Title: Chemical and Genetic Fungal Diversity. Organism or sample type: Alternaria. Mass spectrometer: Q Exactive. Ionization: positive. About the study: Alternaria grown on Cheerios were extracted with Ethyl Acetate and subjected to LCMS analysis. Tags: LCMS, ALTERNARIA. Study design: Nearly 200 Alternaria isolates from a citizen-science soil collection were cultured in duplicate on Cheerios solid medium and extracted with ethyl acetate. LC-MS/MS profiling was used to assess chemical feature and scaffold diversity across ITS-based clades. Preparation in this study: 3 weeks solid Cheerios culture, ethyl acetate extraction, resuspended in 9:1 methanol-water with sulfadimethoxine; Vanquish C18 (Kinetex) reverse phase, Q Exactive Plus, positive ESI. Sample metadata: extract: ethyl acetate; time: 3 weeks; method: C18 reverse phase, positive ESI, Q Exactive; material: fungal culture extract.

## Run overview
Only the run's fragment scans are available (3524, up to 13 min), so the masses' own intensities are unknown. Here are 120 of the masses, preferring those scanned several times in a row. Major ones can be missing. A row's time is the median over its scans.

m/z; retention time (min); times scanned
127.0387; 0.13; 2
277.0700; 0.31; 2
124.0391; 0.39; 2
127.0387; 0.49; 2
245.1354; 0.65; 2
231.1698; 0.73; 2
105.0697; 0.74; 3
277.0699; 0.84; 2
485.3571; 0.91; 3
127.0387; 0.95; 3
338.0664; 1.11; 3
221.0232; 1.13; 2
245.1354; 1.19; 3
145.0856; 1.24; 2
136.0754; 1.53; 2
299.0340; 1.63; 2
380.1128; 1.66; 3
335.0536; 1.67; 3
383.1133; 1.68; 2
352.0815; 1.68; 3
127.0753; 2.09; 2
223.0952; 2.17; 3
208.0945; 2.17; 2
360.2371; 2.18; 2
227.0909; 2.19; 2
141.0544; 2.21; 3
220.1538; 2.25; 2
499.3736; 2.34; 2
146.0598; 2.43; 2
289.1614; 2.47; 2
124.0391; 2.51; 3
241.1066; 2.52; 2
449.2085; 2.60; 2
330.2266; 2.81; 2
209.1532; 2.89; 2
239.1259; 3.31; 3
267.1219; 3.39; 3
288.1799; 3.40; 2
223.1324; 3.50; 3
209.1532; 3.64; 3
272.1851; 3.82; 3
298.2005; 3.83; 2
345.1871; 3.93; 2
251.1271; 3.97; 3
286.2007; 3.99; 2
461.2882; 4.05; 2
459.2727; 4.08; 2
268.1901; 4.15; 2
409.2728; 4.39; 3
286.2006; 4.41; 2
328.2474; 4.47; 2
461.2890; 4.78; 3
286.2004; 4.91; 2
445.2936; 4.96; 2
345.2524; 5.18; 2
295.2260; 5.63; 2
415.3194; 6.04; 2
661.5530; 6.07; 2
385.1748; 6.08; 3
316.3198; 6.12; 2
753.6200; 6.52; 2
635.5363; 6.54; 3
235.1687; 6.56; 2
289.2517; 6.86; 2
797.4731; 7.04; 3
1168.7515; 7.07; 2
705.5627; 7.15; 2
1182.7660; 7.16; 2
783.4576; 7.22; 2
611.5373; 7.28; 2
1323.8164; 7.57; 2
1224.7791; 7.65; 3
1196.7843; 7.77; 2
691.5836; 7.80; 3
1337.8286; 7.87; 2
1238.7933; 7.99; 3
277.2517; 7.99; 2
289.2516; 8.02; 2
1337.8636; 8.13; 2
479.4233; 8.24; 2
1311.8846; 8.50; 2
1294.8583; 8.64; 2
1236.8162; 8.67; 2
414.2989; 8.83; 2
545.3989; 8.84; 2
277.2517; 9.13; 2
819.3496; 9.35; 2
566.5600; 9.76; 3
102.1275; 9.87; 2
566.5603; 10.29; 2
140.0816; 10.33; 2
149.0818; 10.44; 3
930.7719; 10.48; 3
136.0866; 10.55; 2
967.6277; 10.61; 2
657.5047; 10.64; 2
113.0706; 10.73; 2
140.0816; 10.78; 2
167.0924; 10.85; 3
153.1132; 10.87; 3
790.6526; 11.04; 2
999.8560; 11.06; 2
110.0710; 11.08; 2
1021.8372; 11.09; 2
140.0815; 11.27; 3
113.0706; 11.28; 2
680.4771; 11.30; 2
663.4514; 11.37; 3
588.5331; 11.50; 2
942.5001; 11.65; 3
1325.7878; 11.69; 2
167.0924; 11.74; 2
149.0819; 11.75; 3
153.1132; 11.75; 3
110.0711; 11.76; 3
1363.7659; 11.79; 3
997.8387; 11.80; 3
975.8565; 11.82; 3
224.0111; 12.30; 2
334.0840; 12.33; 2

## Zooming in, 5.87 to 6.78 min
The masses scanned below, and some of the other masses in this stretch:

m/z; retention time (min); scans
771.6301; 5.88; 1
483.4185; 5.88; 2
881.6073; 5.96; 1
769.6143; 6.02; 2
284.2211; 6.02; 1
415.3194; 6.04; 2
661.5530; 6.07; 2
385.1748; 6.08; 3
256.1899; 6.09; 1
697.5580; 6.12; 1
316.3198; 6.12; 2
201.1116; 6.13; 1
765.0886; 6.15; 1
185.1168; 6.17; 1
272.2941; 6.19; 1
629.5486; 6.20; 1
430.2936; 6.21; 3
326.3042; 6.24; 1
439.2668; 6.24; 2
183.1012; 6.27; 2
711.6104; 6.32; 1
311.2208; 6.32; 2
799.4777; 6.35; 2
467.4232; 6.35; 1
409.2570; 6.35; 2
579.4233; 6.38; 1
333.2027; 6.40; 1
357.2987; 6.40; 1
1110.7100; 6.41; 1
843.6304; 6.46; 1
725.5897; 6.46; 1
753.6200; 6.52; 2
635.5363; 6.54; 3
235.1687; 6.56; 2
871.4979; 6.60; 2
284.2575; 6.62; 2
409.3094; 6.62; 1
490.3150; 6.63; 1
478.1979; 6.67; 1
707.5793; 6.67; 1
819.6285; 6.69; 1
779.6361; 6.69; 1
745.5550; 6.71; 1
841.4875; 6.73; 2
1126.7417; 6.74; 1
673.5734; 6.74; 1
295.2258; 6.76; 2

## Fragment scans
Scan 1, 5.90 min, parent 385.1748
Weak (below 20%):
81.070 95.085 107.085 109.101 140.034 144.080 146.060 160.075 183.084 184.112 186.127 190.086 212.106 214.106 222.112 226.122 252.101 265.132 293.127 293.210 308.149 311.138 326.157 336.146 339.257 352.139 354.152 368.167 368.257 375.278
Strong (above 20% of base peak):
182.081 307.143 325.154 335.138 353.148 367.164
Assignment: Likely formula C21H24N2O5 ([M+H]+, ion C21H25N2O5+).
Peaks:
m/z 140.034 C6H6NO3+
m/z 144.080 C10H10N+
m/z 146.060 C9H8NO+
m/z 182.081 C9H12NO3+
m/z 184.112 C13H14N+
m/z 186.127 C13H16N+
m/z 212.106 C14H14NO+
m/z 226.122 C15H16NO+
m/z 265.132 C17H17N2O+
m/z 293.127 C18H17N2O2+ loss of C3H8O3
m/z 307.143 C19H19N2O2+ loss of C2H6O3
m/z 325.154 C19H21N2O3+ loss of C2H4O2
m/z 335.138 C20H19N2O3+
m/z 353.148 C20H21N2O4+ loss of CH4O
m/z 367.164 C21H23N2O4+ loss of H2O

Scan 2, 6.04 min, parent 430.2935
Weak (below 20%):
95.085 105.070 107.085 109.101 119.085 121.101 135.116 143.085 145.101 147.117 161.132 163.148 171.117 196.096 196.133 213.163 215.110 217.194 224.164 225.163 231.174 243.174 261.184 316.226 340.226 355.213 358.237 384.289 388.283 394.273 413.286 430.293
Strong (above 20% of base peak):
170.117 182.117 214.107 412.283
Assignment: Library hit: CCC(C)c1c(O)c(C(=O)C2C3C(C)CC(C)CC3C=CC2C2(C)OC2C)c(O)n1C; C26H39NO4; [M+H]+.
Peaks:
m/z 95.085 C7H11+
m/z 105.070 C8H9+
m/z 107.085 C8H11+
m/z 109.101 C8H13+
m/z 119.085 C9H11+
m/z 143.085 C11H11+
m/z 145.101 C11H13+
m/z 147.117 C11H15+
m/z 161.132 C12H17+
m/z 163.148 C12H19+
m/z 170.117 C9H16NO2+
m/z 171.117 C13H15+
m/z 182.117 C10H16NO2+
m/z 196.096 C10H14NO3+
m/z 196.133 C11H18NO2+
m/z 213.163 C16H21+
m/z 214.107 C10H16NO4+
m/z 217.194 C16H25+
m/z 224.164 C13H22NO2+
m/z 225.163 C17H21+
m/z 231.174 C16H23O+
m/z 243.174 C17H23O+
m/z 261.184 C17H25O2+
m/z 316.226 C20H30NO2+
m/z 340.226 C22H30NO2+ loss of C4H10O2
m/z 358.237 C22H32NO3+ loss of C4H8O
m/z 384.289 C25H38NO2+ loss of CH2O2
m/z 388.283 C24H38NO3+ loss of C2H2O
m/z 394.273 C26H36NO2+ loss of 2 H2O
m/z 412.283 C26H38NO3+ loss of H2O
m/z 430.293 C26H40NO4+ precursor

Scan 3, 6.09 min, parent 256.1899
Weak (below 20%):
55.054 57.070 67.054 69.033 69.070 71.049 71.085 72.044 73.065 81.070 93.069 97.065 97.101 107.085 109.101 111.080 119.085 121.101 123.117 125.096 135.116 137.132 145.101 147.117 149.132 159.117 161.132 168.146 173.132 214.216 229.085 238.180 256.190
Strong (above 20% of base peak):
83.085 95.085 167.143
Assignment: Ion formula C14H26NO3+; adduct and structure open.
Peaks:
m/z 55.054 C4H7+
m/z 57.070 C4H9+
m/z 69.033 C4H5O+
m/z 69.070 C5H9+
m/z 71.085 C5H11+
m/z 73.065 C4H9O+
m/z 81.070 C6H9+
m/z 83.085 C6H11+
m/z 93.069 C7H9+
m/z 95.085 C7H11+
m/z 97.065 C6H9O+
m/z 97.101 C7H13+
m/z 107.085 C8H11+
m/z 109.101 C8H13+
m/z 111.080 C7H11O+
m/z 149.132 C11H17+
m/z 167.143 C11H19O+ loss of C3H7NO2
m/z 238.180 C14H24NO2+ loss of H2O
m/z 256.190 C14H26NO3+ precursor

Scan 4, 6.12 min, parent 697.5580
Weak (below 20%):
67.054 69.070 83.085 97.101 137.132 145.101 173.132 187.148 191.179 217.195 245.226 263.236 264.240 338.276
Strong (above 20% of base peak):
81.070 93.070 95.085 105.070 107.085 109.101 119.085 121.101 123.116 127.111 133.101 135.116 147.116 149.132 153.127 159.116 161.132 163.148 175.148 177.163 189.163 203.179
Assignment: Tentative formulas, best first: C41H77O8+ 0.58. If right, neutral C41H76O8, [M+H]+. Under C41H77O8+: assigned ions: 263.236 C18H31O+, 245.226 C18H29+, 217.195 C16H25+, 203.179 C15H23+, 191.179 C14H23+, 189.163 C14H21+, 187.148 C14H19+, 177.163 C13H21+, 175.148 C13H19+, 173.132 C13H17+, 163.148 C12H19+, 161.132 C12H17+, 159.116 C12H15+, 153.127 C10H17O+, 149.132 C11H17+, 147.116 C11H15+, 145.101 C11H13+, 137.132 C10H17+, 135.116 C10H15+, 133.101 C10H13+, 127.111 C8H15O+, 119.085 C9H11+, 109.101 C8H13+, 107.085 C8H11+, 105.070 C8H9+, 97.101 C7H13+, 95.085 C7H11+, 93.070 C7H9+, 83.085 C6H11+, 81.070 C6H9+, 69.070 C5H9+, 67.054 C5H7+.

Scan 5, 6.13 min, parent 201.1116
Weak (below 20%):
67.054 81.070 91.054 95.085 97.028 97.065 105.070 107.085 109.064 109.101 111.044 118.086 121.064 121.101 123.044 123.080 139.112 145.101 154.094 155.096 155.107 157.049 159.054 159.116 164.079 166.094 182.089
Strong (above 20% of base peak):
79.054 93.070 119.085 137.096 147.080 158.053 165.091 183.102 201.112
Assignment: Likely formula C10H16O4 ([M+H]+, ion C10H17O4+).
Peaks:
m/z 67.054 C5H7+
m/z 79.054 C6H7+
m/z 81.070 C6H9+
m/z 91.054 C7H7+
m/z 93.070 C7H9+
m/z 95.085 C7H11+
m/z 97.028 C5H5O2+
m/z 97.065 C6H9O+
m/z 105.070 C8H9+
m/z 107.085 C8H11+ loss of C2H6O4
m/z 109.064 C7H9O+ loss of C3H8O3
m/z 109.101 C8H13+ loss of C2H4O4
m/z 119.085 C9H11+
m/z 121.064 C8H9O+
m/z 123.044 C7H7O2+
m/z 123.080 C8H11O+ loss of C2H6O3
m/z 137.096 C9H13O+ loss of CH2O2 + H2O
m/z 139.112 C9H15O+ loss of CH2O3
m/z 147.080 C10H11O+ loss of 3 H2O
m/z 155.107 C9H15O2+ loss of CH2O2
m/z 157.049 C7H9O4+ loss of C3H8
m/z 165.091 C10H13O2+ loss of 2 H2O
m/z 183.102 C10H15O3+ loss of H2O
m/z 201.112 C10H17O4+ precursor

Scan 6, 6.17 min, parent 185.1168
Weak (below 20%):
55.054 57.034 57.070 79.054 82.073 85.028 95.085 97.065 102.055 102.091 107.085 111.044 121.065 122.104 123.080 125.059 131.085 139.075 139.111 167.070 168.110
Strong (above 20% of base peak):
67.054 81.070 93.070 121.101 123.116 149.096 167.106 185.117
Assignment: Likely formula C10H16O3 ([M+H]+, ion C10H17O3+).
Peaks:
m/z 57.070 C4H9+
m/z 67.054 C5H7+
m/z 79.054 C6H7+
m/z 81.070 C6H9+
m/z 93.070 C7H9+ loss of C3H8O3
m/z 95.085 C7H11+ loss of C3H6O3
m/z 97.065 C6H9O+ loss of C4H8O2
m/z 111.044 C6H7O2+ loss of C4H10O
m/z 125.059 C7H9O2+ loss of C3H8O
m/z 131.085 C10H11+ loss of 3 H2O
m/z 139.075 C8H11O2+ loss of C2H6O
m/z 139.111 C9H15O+ loss of CH2O2
m/z 149.096 C10H13O+ loss of 2 H2O
m/z 167.106 C10H15O2+ loss of H2O
m/z 185.117 C10H17O3+ precursor

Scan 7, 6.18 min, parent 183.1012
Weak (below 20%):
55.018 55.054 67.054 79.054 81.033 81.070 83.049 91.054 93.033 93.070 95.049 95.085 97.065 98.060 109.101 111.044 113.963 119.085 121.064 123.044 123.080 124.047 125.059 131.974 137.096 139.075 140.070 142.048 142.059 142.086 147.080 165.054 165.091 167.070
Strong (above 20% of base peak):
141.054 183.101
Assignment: Ion formula C10H15O3+; adduct and structure open.
Peaks:
m/z 55.054 C4H7+
m/z 67.054 C5H7+
m/z 81.070 C6H9+
m/z 83.049 C5H7O+
m/z 93.070 C7H9+ loss of C3H6O3
m/z 95.049 C6H7O+ loss of C4H8O2
m/z 95.085 C7H11+ loss of C3H4O3
m/z 109.101 C8H13+ loss of C2H2O3
m/z 111.044 C6H7O2+ loss of C4H8O
m/z 119.085 C9H11+ loss of CH2O2 + H2O
m/z 123.044 C7H7O2+ loss of C3H8O
m/z 123.080 C8H11O+ loss of C2H4O2
m/z 125.059 C7H9O2+ loss of C3H6O
m/z 137.096 C9H13O+ loss of CH2O2
m/z 139.075 C8H11O2+ loss of C2H4O
m/z 141.054 C7H9O3+ loss of C3H6
m/z 147.080 C10H11O+ loss of 2 H2O
m/z 165.091 C10H13O2+ loss of H2O
m/z 167.070 C9H11O3+ loss of CH4
m/z 183.101 C10H15O3+ precursor

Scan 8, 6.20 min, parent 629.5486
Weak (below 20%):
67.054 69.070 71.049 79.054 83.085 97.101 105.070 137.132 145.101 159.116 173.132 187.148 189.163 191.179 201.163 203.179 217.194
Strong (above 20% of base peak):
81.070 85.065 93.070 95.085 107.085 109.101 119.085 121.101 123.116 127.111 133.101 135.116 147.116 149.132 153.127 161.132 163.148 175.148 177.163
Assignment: Ion formula probably C41H73O4+.
Peaks:
m/z 67.054 C5H7+
m/z 69.070 C5H9+
m/z 71.049 C4H7O+
m/z 79.054 C6H7+
m/z 81.070 C6H9+
m/z 83.085 C6H11+
m/z 85.065 C5H9O+
m/z 93.070 C7H9+
m/z 95.085 C7H11+
m/z 97.101 C7H13+
m/z 105.070 C8H9+
m/z 107.085 C8H11+
m/z 109.101 C8H13+
m/z 119.085 C9H11+
m/z 127.111 C8H15O+
m/z 133.101 C10H13+
m/z 135.116 C10H15+
m/z 137.132 C10H17+
m/z 145.101 C11H13+
m/z 147.116 C11H15+
m/z 149.132 C11H17+
m/z 153.127 C10H17O+
m/z 159.116 C12H15+
m/z 161.132 C12H17+
m/z 163.148 C12H19+
m/z 173.132 C13H17+
m/z 175.148 C13H19+
m/z 177.163 C13H21+
m/z 187.148 C14H19+
m/z 189.163 C14H21+
m/z 191.179 C14H23+
m/z 201.163 C15H21+
m/z 203.179 C15H23+
m/z 217.194 C16H25+

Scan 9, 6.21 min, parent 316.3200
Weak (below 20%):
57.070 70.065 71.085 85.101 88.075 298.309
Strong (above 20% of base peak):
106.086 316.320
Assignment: Ion formula C19H42NO2+; adduct and structure open.
Peaks:
m/z 57.070 C4H9+
m/z 71.085 C5H11+
m/z 85.101 C6H13+
m/z 298.309 C19H40NO+ loss of H2O
m/z 316.320 C19H42NO2+ precursor

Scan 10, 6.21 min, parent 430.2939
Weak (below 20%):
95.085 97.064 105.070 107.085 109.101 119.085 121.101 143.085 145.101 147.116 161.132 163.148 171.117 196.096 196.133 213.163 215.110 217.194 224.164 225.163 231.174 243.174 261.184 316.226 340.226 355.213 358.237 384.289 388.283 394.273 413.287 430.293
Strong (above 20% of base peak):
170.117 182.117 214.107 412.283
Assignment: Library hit: CCC(C)c1c(O)c(C(=O)C2C3C(C)CC(C)CC3C=CC2C2(C)OC2C)c(O)n1C; C26H39NO4; [M+H]+.
Peaks:
m/z 95.085 C7H11+
m/z 97.064 C6H9O+
m/z 105.070 C8H9+
m/z 107.085 C8H11+
m/z 109.101 C8H13+
m/z 119.085 C9H11+
m/z 143.085 C11H11+
m/z 145.101 C11H13+
m/z 147.116 C11H15+
m/z 161.132 C12H17+
m/z 163.148 C12H19+
m/z 170.117 C9H16NO2+
m/z 171.117 C13H15+
m/z 182.117 C10H16NO2+
m/z 196.096 C10H14NO3+
m/z 196.133 C11H18NO2+
m/z 213.163 C16H21+
m/z 214.107 C10H16NO4+
m/z 217.194 C16H25+
m/z 224.164 C13H22NO2+
m/z 225.163 C17H21+
m/z 231.174 C16H23O+
m/z 243.174 C17H23O+
m/z 261.184 C17H25O2+
m/z 316.226 C20H30NO2+
m/z 340.226 C22H30NO2+ loss of C4H10O2
m/z 358.237 C22H32NO3+ loss of C4H8O
m/z 384.289 C25H38NO2+ loss of CH2O2
m/z 388.283 C24H38NO3+ loss of C2H2O
m/z 394.273 C26H36NO2+ loss of 2 H2O
m/z 412.283 C26H38NO3+ loss of H2O
m/z 430.293 C26H40NO4+ precursor

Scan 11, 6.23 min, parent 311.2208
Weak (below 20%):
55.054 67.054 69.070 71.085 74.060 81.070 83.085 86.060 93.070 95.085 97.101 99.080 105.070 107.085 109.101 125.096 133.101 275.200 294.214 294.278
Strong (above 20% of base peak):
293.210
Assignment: Likely formula C18H30O4 ([M+H]+, ion C18H31O4+).
Peaks:
m/z 67.054 C5H7+
m/z 71.085 C5H11+
m/z 81.070 C6H9+
m/z 95.085 C7H11+
m/z 97.101 C7H13+
m/z 99.080 C6H11O+
m/z 275.200 C18H27O2+ loss of 2 H2O
m/z 293.210 C18H29O3+ loss of H2O

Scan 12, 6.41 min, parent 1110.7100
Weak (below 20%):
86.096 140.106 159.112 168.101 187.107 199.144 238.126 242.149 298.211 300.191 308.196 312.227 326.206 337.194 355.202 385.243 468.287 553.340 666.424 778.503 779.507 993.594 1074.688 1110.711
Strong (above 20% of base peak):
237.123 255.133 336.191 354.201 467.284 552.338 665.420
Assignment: Fragments with one fitting formula: 159.112 C7H15N2O2+, 86.096 C5H12N+.

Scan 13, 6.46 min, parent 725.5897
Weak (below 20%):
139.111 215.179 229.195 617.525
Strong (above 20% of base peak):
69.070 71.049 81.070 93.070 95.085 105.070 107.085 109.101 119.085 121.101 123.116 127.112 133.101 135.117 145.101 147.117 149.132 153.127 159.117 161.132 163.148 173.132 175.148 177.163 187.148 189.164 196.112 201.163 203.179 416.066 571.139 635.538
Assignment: Fragments with one fitting formula: 173.132 C13H17+, 163.148 C12H19+, 161.132 C12H17+, 159.117 C12H15+, 153.127 C10H17O+, 149.132 C11H17+, 147.117 C11H15+, 145.101 C11H13+, 139.111 C9H15O+, 135.117 C10H15+, 133.101 C10H13+, 127.112 C8H15O+, 119.085 C9H11+, 109.101 C8H13+, 107.085 C8H11+, 105.070 C8H9+, 95.085 C7H11+, 93.070 C7H9+, 81.070 C6H9+, 71.049 C4H7O+, 69.070 C5H9+.

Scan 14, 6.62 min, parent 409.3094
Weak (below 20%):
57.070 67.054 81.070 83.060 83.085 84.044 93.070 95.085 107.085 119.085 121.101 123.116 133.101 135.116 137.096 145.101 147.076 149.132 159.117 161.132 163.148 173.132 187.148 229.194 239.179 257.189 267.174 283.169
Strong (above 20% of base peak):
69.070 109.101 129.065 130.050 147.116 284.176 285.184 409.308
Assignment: Ion formula C28H41O2+; adduct and structure open. This scan alone may not settle the call.
Peaks:
m/z 57.070 C4H9+
m/z 67.054 C5H7+
m/z 69.070 C5H9+
m/z 81.070 C6H9+
m/z 83.085 C6H11+
m/z 93.070 C7H9+
m/z 95.085 C7H11+
m/z 107.085 C8H11+
m/z 109.101 C8H13+
m/z 119.085 C9H11+
m/z 133.101 C10H13+
m/z 135.116 C10H15+
m/z 137.096 C9H13O+
m/z 145.101 C11H13+
m/z 147.116 C11H15+
m/z 149.132 C11H17+
m/z 159.117 C12H15+
m/z 161.132 C12H17+
m/z 163.148 C12H19+
m/z 173.132 C13H17+
m/z 187.148 C14H19+
m/z 229.194 C17H25+
m/z 239.179 C18H23+
m/z 257.189 C18H25O+
m/z 267.174 C19H23O+
m/z 283.169 C19H23O2+
m/z 284.176 C19H24O2+•
m/z 285.184 C19H25O2+
m/z 409.308 C28H41O2+ precursor

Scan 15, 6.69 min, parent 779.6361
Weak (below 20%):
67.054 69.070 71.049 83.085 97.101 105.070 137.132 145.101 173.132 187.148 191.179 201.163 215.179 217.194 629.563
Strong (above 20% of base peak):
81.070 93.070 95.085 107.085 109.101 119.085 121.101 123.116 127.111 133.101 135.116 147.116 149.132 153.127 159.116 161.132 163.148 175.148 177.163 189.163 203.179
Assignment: Fragments with one fitting formula: 173.132 C13H17+, 163.148 C12H19+, 161.132 C12H17+, 159.116 C12H15+, 153.127 C10H17O+, 149.132 C11H17+, 147.116 C11H15+, 145.101 C11H13+, 137.132 C10H17+, 135.116 C10H15+, 133.101 C10H13+, 127.111 C8H15O+, 119.085 C9H11+, 109.101 C8H13+, 107.085 C8H11+, 105.070 C8H9+, 97.101 C7H13+, 95.085 C7H11+, 93.070 C7H9+, 83.085 C6H11+, 81.070 C6H9+, 71.049 C4H7O+, 69.070 C5H9+, 67.054 C5H7+.

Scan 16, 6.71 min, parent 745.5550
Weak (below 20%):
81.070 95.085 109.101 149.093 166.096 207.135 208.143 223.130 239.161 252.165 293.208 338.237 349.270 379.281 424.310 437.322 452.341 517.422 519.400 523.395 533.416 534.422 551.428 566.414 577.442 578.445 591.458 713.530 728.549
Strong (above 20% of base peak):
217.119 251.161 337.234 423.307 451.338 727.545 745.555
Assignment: Neutral losses: H2O to 727.545, CH4O to 713.530. Fragments with one fitting formula: 109.101 C8H13+, 95.085 C7H11+, 81.070 C6H9+.

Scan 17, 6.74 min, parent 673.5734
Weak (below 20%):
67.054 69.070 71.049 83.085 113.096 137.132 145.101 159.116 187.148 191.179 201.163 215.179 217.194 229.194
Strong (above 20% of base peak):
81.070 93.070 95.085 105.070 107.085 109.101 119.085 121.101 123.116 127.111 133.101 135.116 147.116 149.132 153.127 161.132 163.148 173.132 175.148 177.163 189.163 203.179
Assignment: Tentative formulas, best first: C43H77O5+ 0.64. If right, neutral C43H76O5, [M+H]+. Under C43H77O5+: peaks explained: 229.194 C17H25+, 217.194 C16H25+, 215.179 C16H23+, 203.179 C15H23+, 201.163 C15H21+, 191.179 C14H23+, 189.163 C14H21+, 187.148 C14H19+, 177.163 C13H21+, 175.148 C13H19+, 173.132 C13H17+, 163.148 C12H19+, 161.132 C12H17+, 159.116 C12H15+, 153.127 C10H17O+, 149.132 C11H17+, 147.116 C11H15+, 145.101 C11H13+, 137.132 C10H17+, 135.116 C10H15+, 133.101 C10H13+, 127.111 C8H15O+, 119.085 C9H11+, 113.096 C7H13O+, 109.101 C8H13+, 107.085 C8H11+, 105.070 C8H9+, 95.085 C7H11+, 93.070 C7H9+, 83.085 C6H11+, 81.070 C6H9+, 71.049 C4H7O+, 69.070 C5H9+, 67.054 C5H7+.

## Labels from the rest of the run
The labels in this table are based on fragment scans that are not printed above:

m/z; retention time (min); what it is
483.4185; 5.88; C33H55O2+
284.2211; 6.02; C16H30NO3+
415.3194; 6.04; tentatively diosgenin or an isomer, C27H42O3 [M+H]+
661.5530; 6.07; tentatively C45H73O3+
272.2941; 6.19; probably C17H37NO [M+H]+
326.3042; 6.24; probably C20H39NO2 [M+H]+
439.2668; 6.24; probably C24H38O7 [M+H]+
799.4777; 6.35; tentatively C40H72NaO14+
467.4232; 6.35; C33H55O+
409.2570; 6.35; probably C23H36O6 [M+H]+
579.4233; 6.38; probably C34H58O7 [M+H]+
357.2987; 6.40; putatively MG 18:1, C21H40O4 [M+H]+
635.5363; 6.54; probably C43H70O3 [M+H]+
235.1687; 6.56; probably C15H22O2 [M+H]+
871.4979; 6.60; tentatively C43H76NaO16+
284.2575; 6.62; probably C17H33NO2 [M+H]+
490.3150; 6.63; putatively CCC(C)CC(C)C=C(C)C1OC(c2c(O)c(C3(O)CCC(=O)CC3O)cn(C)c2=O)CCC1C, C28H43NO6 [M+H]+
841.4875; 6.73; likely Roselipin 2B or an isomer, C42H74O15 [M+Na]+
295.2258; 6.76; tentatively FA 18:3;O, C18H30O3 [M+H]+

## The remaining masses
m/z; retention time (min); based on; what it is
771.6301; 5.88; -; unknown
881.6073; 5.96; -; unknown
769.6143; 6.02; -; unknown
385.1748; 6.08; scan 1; probably C21H24N2O5 [M+H]+
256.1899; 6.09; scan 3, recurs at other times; C14H26NO3+ (perhaps background, or a peak's tail)
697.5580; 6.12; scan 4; unknown
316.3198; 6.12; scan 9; C19H42NO2+
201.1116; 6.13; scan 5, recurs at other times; probably C10H16O4 [M+H]+ (perhaps background, or a peak's tail)
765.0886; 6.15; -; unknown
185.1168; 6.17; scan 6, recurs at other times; probably C10H16O3 [M+H]+ (perhaps background, or a peak's tail)
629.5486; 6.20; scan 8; tentatively C41H73O4+
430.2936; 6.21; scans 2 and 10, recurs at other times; putatively CCC(C)c1c(O)c(C(=O)C2C3C(C)CC(C)CC3C=CC2C2(C)OC2C)c(O)n1C, C26H39NO4 [M+H]+ (perhaps background, or a peak's tail)
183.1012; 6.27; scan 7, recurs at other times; C10H15O3+ (perhaps background, or a peak's tail)
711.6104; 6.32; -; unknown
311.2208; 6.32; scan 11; probably C18H30O4 [M+H]+
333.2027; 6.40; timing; probably [M+Na]+ of the molecule that gives 311.2208 (C18H30O4)
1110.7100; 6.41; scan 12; unknown
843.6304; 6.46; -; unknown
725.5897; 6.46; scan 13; unknown
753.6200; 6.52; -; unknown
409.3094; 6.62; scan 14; probably C28H41O2+
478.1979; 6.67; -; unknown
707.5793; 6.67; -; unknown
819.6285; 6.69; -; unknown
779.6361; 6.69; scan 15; unknown
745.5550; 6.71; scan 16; unknown
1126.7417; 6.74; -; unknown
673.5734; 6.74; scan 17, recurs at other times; unknown (perhaps background, or a peak's tail)

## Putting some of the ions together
- At 6.32 min, 2 masses probably come from one molecule, C18H30O4: 311.2208 [M+H]+ and 333.2027 [M+Na]+.